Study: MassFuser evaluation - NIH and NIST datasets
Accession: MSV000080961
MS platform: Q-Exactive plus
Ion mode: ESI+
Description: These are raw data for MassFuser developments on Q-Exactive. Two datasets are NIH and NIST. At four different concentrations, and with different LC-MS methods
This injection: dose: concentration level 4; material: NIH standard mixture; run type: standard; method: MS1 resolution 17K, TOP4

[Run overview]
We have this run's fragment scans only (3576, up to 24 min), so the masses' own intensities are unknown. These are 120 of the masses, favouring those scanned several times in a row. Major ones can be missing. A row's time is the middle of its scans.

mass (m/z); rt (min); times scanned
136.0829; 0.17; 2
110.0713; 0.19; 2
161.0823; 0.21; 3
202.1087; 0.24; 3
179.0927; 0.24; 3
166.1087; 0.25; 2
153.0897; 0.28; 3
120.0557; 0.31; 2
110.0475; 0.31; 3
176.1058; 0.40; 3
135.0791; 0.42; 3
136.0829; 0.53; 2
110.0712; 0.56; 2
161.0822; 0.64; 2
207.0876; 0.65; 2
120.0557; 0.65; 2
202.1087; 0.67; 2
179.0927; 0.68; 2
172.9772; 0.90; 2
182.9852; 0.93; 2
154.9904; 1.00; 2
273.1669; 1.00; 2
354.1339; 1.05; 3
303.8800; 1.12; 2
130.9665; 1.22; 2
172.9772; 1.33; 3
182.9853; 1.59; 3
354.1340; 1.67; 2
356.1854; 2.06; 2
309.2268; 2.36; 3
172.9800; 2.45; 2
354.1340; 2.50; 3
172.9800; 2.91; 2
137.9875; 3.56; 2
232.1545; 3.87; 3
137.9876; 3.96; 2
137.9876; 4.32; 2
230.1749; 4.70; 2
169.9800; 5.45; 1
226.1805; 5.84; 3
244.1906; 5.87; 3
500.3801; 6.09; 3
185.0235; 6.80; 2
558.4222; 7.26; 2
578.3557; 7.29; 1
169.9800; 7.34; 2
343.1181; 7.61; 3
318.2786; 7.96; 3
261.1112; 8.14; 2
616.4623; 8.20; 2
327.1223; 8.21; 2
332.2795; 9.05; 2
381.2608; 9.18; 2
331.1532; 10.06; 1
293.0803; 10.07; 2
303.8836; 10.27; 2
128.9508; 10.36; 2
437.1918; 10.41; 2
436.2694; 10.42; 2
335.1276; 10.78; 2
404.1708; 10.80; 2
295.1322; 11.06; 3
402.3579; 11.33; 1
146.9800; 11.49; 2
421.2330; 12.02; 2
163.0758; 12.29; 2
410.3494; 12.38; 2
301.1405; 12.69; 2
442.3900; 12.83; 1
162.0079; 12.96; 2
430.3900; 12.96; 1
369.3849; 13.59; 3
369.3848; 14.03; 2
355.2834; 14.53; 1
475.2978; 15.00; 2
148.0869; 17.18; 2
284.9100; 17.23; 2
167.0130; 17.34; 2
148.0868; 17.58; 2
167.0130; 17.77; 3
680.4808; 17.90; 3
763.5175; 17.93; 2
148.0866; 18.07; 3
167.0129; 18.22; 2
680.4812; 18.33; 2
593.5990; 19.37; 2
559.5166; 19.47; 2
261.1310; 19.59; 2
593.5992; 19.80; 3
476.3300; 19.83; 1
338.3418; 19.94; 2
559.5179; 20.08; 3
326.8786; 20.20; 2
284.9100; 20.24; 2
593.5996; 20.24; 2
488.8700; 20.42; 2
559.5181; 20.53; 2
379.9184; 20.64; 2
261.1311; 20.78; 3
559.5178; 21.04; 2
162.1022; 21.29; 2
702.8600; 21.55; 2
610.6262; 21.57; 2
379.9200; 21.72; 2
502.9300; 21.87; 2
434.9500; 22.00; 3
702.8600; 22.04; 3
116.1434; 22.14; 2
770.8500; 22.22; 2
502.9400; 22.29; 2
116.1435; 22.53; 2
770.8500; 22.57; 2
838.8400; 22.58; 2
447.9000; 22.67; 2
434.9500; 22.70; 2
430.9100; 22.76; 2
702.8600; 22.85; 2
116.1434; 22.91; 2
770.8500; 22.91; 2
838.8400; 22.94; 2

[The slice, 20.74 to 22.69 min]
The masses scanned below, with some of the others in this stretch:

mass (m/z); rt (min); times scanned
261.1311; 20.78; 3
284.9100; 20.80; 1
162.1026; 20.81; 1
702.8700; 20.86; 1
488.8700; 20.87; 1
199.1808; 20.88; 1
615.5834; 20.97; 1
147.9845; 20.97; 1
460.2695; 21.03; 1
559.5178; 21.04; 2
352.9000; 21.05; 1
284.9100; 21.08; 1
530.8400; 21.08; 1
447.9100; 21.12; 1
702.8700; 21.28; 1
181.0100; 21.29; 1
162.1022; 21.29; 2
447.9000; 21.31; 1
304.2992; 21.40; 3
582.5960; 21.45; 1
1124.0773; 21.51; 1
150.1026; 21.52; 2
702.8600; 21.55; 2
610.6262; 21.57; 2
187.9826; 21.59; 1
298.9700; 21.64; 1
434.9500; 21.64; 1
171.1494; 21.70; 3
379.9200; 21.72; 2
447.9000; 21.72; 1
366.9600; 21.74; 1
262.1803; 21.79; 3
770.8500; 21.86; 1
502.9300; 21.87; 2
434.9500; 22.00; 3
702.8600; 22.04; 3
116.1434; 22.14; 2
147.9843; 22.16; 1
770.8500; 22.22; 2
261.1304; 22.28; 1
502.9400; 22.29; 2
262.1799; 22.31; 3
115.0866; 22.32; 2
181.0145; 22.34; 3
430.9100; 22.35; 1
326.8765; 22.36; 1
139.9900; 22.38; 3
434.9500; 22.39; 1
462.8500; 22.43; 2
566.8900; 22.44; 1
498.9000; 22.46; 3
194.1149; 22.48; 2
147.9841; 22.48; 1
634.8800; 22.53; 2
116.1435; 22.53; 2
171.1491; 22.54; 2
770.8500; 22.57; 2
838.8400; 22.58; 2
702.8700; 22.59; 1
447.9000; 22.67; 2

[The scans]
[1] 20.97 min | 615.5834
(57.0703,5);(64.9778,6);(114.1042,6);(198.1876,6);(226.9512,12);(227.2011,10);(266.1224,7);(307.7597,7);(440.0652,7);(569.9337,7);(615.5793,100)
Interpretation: Tentative composition C38H76N2NaO2+. This ion alone may not settle the call.

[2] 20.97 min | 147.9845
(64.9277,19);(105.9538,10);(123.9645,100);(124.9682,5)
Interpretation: Reads as inorganic or metal-containing ion. Estimated probability 0.80.

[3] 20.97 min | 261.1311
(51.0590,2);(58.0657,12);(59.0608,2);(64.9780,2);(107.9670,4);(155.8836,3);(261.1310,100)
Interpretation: No confident match or formula.

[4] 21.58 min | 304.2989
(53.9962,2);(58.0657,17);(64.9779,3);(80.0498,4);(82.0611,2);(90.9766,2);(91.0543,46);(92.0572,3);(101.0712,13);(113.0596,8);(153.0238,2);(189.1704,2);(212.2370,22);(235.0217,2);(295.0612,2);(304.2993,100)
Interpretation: [M]+ of C21H38N: Benzododecinium, CCCCCCCCCCCC[N+](C)(C)Cc1ccccc1, or an isomer much like it. Estimated probability 0.98.
Peak formulas, by exact mass: 304.2993 precursor; 212.2370 C14H30N+ (loss of C7H8); 91.0543 C7H7+; 80.0498 C5H6N+; 58.0657 C3H8N+

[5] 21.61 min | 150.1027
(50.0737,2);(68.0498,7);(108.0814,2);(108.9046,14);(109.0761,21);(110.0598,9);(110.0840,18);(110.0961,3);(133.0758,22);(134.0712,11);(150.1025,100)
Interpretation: The ion is C8H12N3+. Estimated probability 1.00.
Peak formulas, by exact mass: 150.1025 precursor; 134.0712 C7H8N3+ (loss of CH4); 133.0758 C8H9N2+ (loss of NH3); 110.0961 C7H12N+ (loss of CN2); 109.0761 C6H9N2+ (loss of C2H3N); 108.0814 C7H10N+ (loss of CH2N2); 68.0498 C4H6N+ (loss of C4H6N2)

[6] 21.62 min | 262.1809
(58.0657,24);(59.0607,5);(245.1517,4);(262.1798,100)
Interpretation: The ion is C16H24NO2+. Estimated probability 0.96.
Peak formulas, by exact mass: 262.1798 precursor; 58.0657 C3H8N+

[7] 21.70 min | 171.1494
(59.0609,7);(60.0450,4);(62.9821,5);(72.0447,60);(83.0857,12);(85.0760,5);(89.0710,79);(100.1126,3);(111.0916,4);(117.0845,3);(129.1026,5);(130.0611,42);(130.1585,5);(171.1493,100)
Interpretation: Ion C9H19N2O+, likely [M+H]+ of C9H18N2O; structure open. Estimated probability 0.92.
Peak formulas, by exact mass: 171.1493 precursor; 129.1026 C6H13N2O+ (loss of C3H6); 111.0916 C6H11N2+ (loss of C3H8O); 100.1126 C6H14N+ (loss of C3H5NO); 89.0710 C3H9N2O+ (loss of C6H10); 85.0760 C4H9N2+ (loss of C5H10O); 83.0857 C6H11+ (loss of C3H8N2O); 72.0447 C3H6NO+ (loss of C6H13N); 60.0450 C2H6NO+ (loss of C7H13N); 59.0609 C2H7N2+ (loss of C7H12O)

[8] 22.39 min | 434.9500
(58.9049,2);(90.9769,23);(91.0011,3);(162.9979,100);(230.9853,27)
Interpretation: Reads as inorganic or metal-containing ion. Estimated probability 0.80.

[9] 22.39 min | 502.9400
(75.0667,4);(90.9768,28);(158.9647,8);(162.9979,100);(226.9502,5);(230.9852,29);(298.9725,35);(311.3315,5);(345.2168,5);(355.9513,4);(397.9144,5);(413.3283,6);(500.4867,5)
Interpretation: Reads as inorganic or metal-containing ion. Estimated probability 0.80.

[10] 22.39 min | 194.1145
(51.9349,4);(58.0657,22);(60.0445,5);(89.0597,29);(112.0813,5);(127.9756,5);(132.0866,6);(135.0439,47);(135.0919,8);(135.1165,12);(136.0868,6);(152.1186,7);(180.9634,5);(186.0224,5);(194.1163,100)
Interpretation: Unknown.

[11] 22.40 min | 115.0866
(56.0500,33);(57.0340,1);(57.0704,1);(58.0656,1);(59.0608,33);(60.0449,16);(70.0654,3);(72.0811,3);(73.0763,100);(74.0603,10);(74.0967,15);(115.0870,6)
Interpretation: Ion C5H11N2O+, likely [M+H]+ of C5H10N2O; structure open. Estimated probability 0.89.
Candidates for C5H10N2O [M+H]+, with the chance of each: 12% N-(1-aminopropylidene)acetamide, CCC(N)=NC(C)=O; 5% N-ethanimidoyl-N-methylacetamide, CC(=N)N(C)C(C)=O; 83% other
Peak formulas, by exact mass: 115.0870 precursor; 74.0603 C3H8NO+ (loss of C2H3N); 73.0763 C3H9N2+ (loss of C2H2O); 60.0449 C2H6NO+ (loss of C3H5N); 59.0608 C2H7N2+ (loss of C3H4O); 56.0500 C3H6N+ (loss of C2H5NO)

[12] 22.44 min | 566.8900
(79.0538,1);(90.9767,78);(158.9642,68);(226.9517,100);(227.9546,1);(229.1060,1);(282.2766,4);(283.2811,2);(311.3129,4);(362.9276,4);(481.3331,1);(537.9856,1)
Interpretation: Reads as salt cluster ion. Estimated probability 0.80.

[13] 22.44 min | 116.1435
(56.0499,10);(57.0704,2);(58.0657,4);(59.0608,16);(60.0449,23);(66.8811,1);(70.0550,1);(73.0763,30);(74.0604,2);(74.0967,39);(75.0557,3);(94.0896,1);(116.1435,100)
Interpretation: Ion C7H18N+, likely [M+H]+ of C7H17N; structure open.

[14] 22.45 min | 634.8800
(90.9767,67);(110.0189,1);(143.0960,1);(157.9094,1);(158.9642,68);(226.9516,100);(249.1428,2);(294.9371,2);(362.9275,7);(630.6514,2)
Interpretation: Reads as salt cluster ion. Estimated probability 0.80.

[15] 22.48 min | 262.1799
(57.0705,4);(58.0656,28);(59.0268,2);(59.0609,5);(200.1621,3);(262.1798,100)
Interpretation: Tentative composition C16H24NO2+. Estimated probability 0.90.
Peak formulas, by exact mass: 262.1798 precursor; 58.0656 C3H8N+; 57.0705 C4H9+

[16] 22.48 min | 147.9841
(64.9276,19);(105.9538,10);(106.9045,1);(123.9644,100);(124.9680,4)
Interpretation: Reads as inorganic or metal-containing ion. Estimated probability 0.80.

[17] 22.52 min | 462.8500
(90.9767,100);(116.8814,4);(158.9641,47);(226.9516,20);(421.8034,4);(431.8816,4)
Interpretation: Likely salt cluster ion: C4H8O10Cl2Na6K+. Estimated probability 0.87.

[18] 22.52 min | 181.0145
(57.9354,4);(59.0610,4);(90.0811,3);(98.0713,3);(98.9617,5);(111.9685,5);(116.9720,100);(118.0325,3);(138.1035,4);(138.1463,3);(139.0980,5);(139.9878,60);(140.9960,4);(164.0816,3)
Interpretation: Reads as inorganic or metal-containing ion. Estimated probability 0.80.

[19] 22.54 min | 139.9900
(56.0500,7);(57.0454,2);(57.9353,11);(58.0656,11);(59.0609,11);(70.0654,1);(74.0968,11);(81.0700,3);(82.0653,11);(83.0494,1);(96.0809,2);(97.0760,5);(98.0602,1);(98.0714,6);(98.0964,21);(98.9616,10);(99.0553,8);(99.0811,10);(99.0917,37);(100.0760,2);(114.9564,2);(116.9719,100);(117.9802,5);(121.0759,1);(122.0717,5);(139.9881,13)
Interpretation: Likely nickel adduct ion: NiC4H6N2+. Estimated probability 0.60.

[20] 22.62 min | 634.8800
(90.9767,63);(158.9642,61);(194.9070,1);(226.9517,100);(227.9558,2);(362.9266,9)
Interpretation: Reads as salt cluster ion. Estimated probability 0.80.

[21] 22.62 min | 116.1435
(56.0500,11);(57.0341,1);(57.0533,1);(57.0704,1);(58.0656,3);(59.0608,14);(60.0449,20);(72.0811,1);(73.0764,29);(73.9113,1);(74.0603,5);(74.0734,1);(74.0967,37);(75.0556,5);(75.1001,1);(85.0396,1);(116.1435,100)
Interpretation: Ion C7H18N+, likely [M+H]+ of C7H17N; structure open.

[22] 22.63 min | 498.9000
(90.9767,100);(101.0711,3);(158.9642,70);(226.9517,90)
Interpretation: Reads as salt cluster ion. Estimated probability 0.96.

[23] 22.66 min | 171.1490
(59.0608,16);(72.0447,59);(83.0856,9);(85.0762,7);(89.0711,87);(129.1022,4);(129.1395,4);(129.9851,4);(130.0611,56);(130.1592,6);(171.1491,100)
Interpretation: Ion C9H19N2O+, likely [M+H]+ of C9H18N2O; structure open. This scan alone may not settle the call. Estimated probability 0.89.
Candidates for C9H18N2O [M+H]+, with the chance of each: 29% 3-Cyclohexyl-1,1-dimethylurea, CN(C)C(=O)NC1CCCCC1; 71% other
Peak formulas, by exact mass: 171.1491 precursor; 129.1395 C7H17N2+ (loss of C2H2O); 129.1022 C6H13N2O+ (loss of C3H6); 89.0711 C3H9N2O+ (loss of C6H10); 85.0762 C4H9N2+ (loss of C5H10O); 83.0856 C6H11+ (loss of C3H8N2O); 72.0447 C3H6NO+ (loss of C6H13N); 59.0608 C2H7N2+ (loss of C7H12O)

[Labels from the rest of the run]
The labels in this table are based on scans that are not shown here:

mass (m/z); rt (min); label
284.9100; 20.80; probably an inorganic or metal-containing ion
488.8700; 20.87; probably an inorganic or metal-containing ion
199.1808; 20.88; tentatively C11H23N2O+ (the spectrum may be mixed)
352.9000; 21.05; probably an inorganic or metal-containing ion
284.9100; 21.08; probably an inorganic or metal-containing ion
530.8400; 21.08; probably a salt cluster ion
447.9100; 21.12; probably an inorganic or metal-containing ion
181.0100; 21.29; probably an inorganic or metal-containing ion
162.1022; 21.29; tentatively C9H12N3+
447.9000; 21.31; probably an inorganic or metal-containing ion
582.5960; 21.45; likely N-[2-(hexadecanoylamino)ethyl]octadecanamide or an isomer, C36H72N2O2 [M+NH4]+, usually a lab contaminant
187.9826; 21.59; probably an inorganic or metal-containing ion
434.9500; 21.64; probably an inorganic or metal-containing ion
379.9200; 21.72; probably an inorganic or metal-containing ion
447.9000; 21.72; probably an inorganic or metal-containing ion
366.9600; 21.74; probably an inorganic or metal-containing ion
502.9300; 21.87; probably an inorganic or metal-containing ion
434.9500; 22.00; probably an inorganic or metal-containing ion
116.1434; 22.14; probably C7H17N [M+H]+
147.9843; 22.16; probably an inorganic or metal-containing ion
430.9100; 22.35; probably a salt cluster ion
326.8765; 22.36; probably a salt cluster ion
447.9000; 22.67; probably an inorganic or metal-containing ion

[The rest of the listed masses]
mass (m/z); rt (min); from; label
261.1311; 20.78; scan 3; no label
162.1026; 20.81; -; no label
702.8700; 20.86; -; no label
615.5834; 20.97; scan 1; tentatively C38H76N2NaO2+
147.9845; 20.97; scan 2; probably an inorganic or metal-containing ion
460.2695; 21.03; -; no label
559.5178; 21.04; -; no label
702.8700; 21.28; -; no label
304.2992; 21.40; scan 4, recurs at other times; Benzododecinium or an isomer, C21H38N [M]+, usually a lab contaminant (perhaps background, or a peak's tail)
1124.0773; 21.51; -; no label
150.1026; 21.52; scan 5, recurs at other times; C8H12N3+ (perhaps background, or a peak's tail)
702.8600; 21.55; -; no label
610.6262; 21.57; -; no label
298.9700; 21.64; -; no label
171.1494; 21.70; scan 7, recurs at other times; probably C9H18N2O [M+H]+ (perhaps background, or a peak's tail)
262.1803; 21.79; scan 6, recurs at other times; C16H24NO2+ (perhaps background, or a peak's tail)
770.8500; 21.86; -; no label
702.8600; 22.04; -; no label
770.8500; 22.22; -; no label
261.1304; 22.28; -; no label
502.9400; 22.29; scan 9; probably an inorganic or metal-containing ion
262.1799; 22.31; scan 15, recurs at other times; tentatively C16H24NO2+ (perhaps background, or a peak's tail)
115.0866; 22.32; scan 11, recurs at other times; probably C5H10N2O [M+H]+ (perhaps background, or a peak's tail)
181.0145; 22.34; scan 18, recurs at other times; probably an inorganic or metal-containing ion (perhaps background, or a peak's tail)
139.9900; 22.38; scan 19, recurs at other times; probably a nickel adduct ion (perhaps background, or a peak's tail)
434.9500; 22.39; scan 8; probably an inorganic or metal-containing ion
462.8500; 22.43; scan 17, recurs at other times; probably a salt cluster ion (perhaps background, or a peak's tail)
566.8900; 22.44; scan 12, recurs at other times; probably a salt cluster ion (perhaps background, or a peak's tail)
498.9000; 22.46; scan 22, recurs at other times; probably a salt cluster ion (perhaps background, or a peak's tail)
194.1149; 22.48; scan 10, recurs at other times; no label (perhaps background, or a peak's tail)
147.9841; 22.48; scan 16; probably an inorganic or metal-containing ion
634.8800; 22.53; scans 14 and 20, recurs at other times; probably a salt cluster ion (perhaps background, or a peak's tail)
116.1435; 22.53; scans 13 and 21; probably C7H17N [M+H]+
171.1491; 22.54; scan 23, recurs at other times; probably C9H18N2O [M+H]+ (perhaps background, or a peak's tail)
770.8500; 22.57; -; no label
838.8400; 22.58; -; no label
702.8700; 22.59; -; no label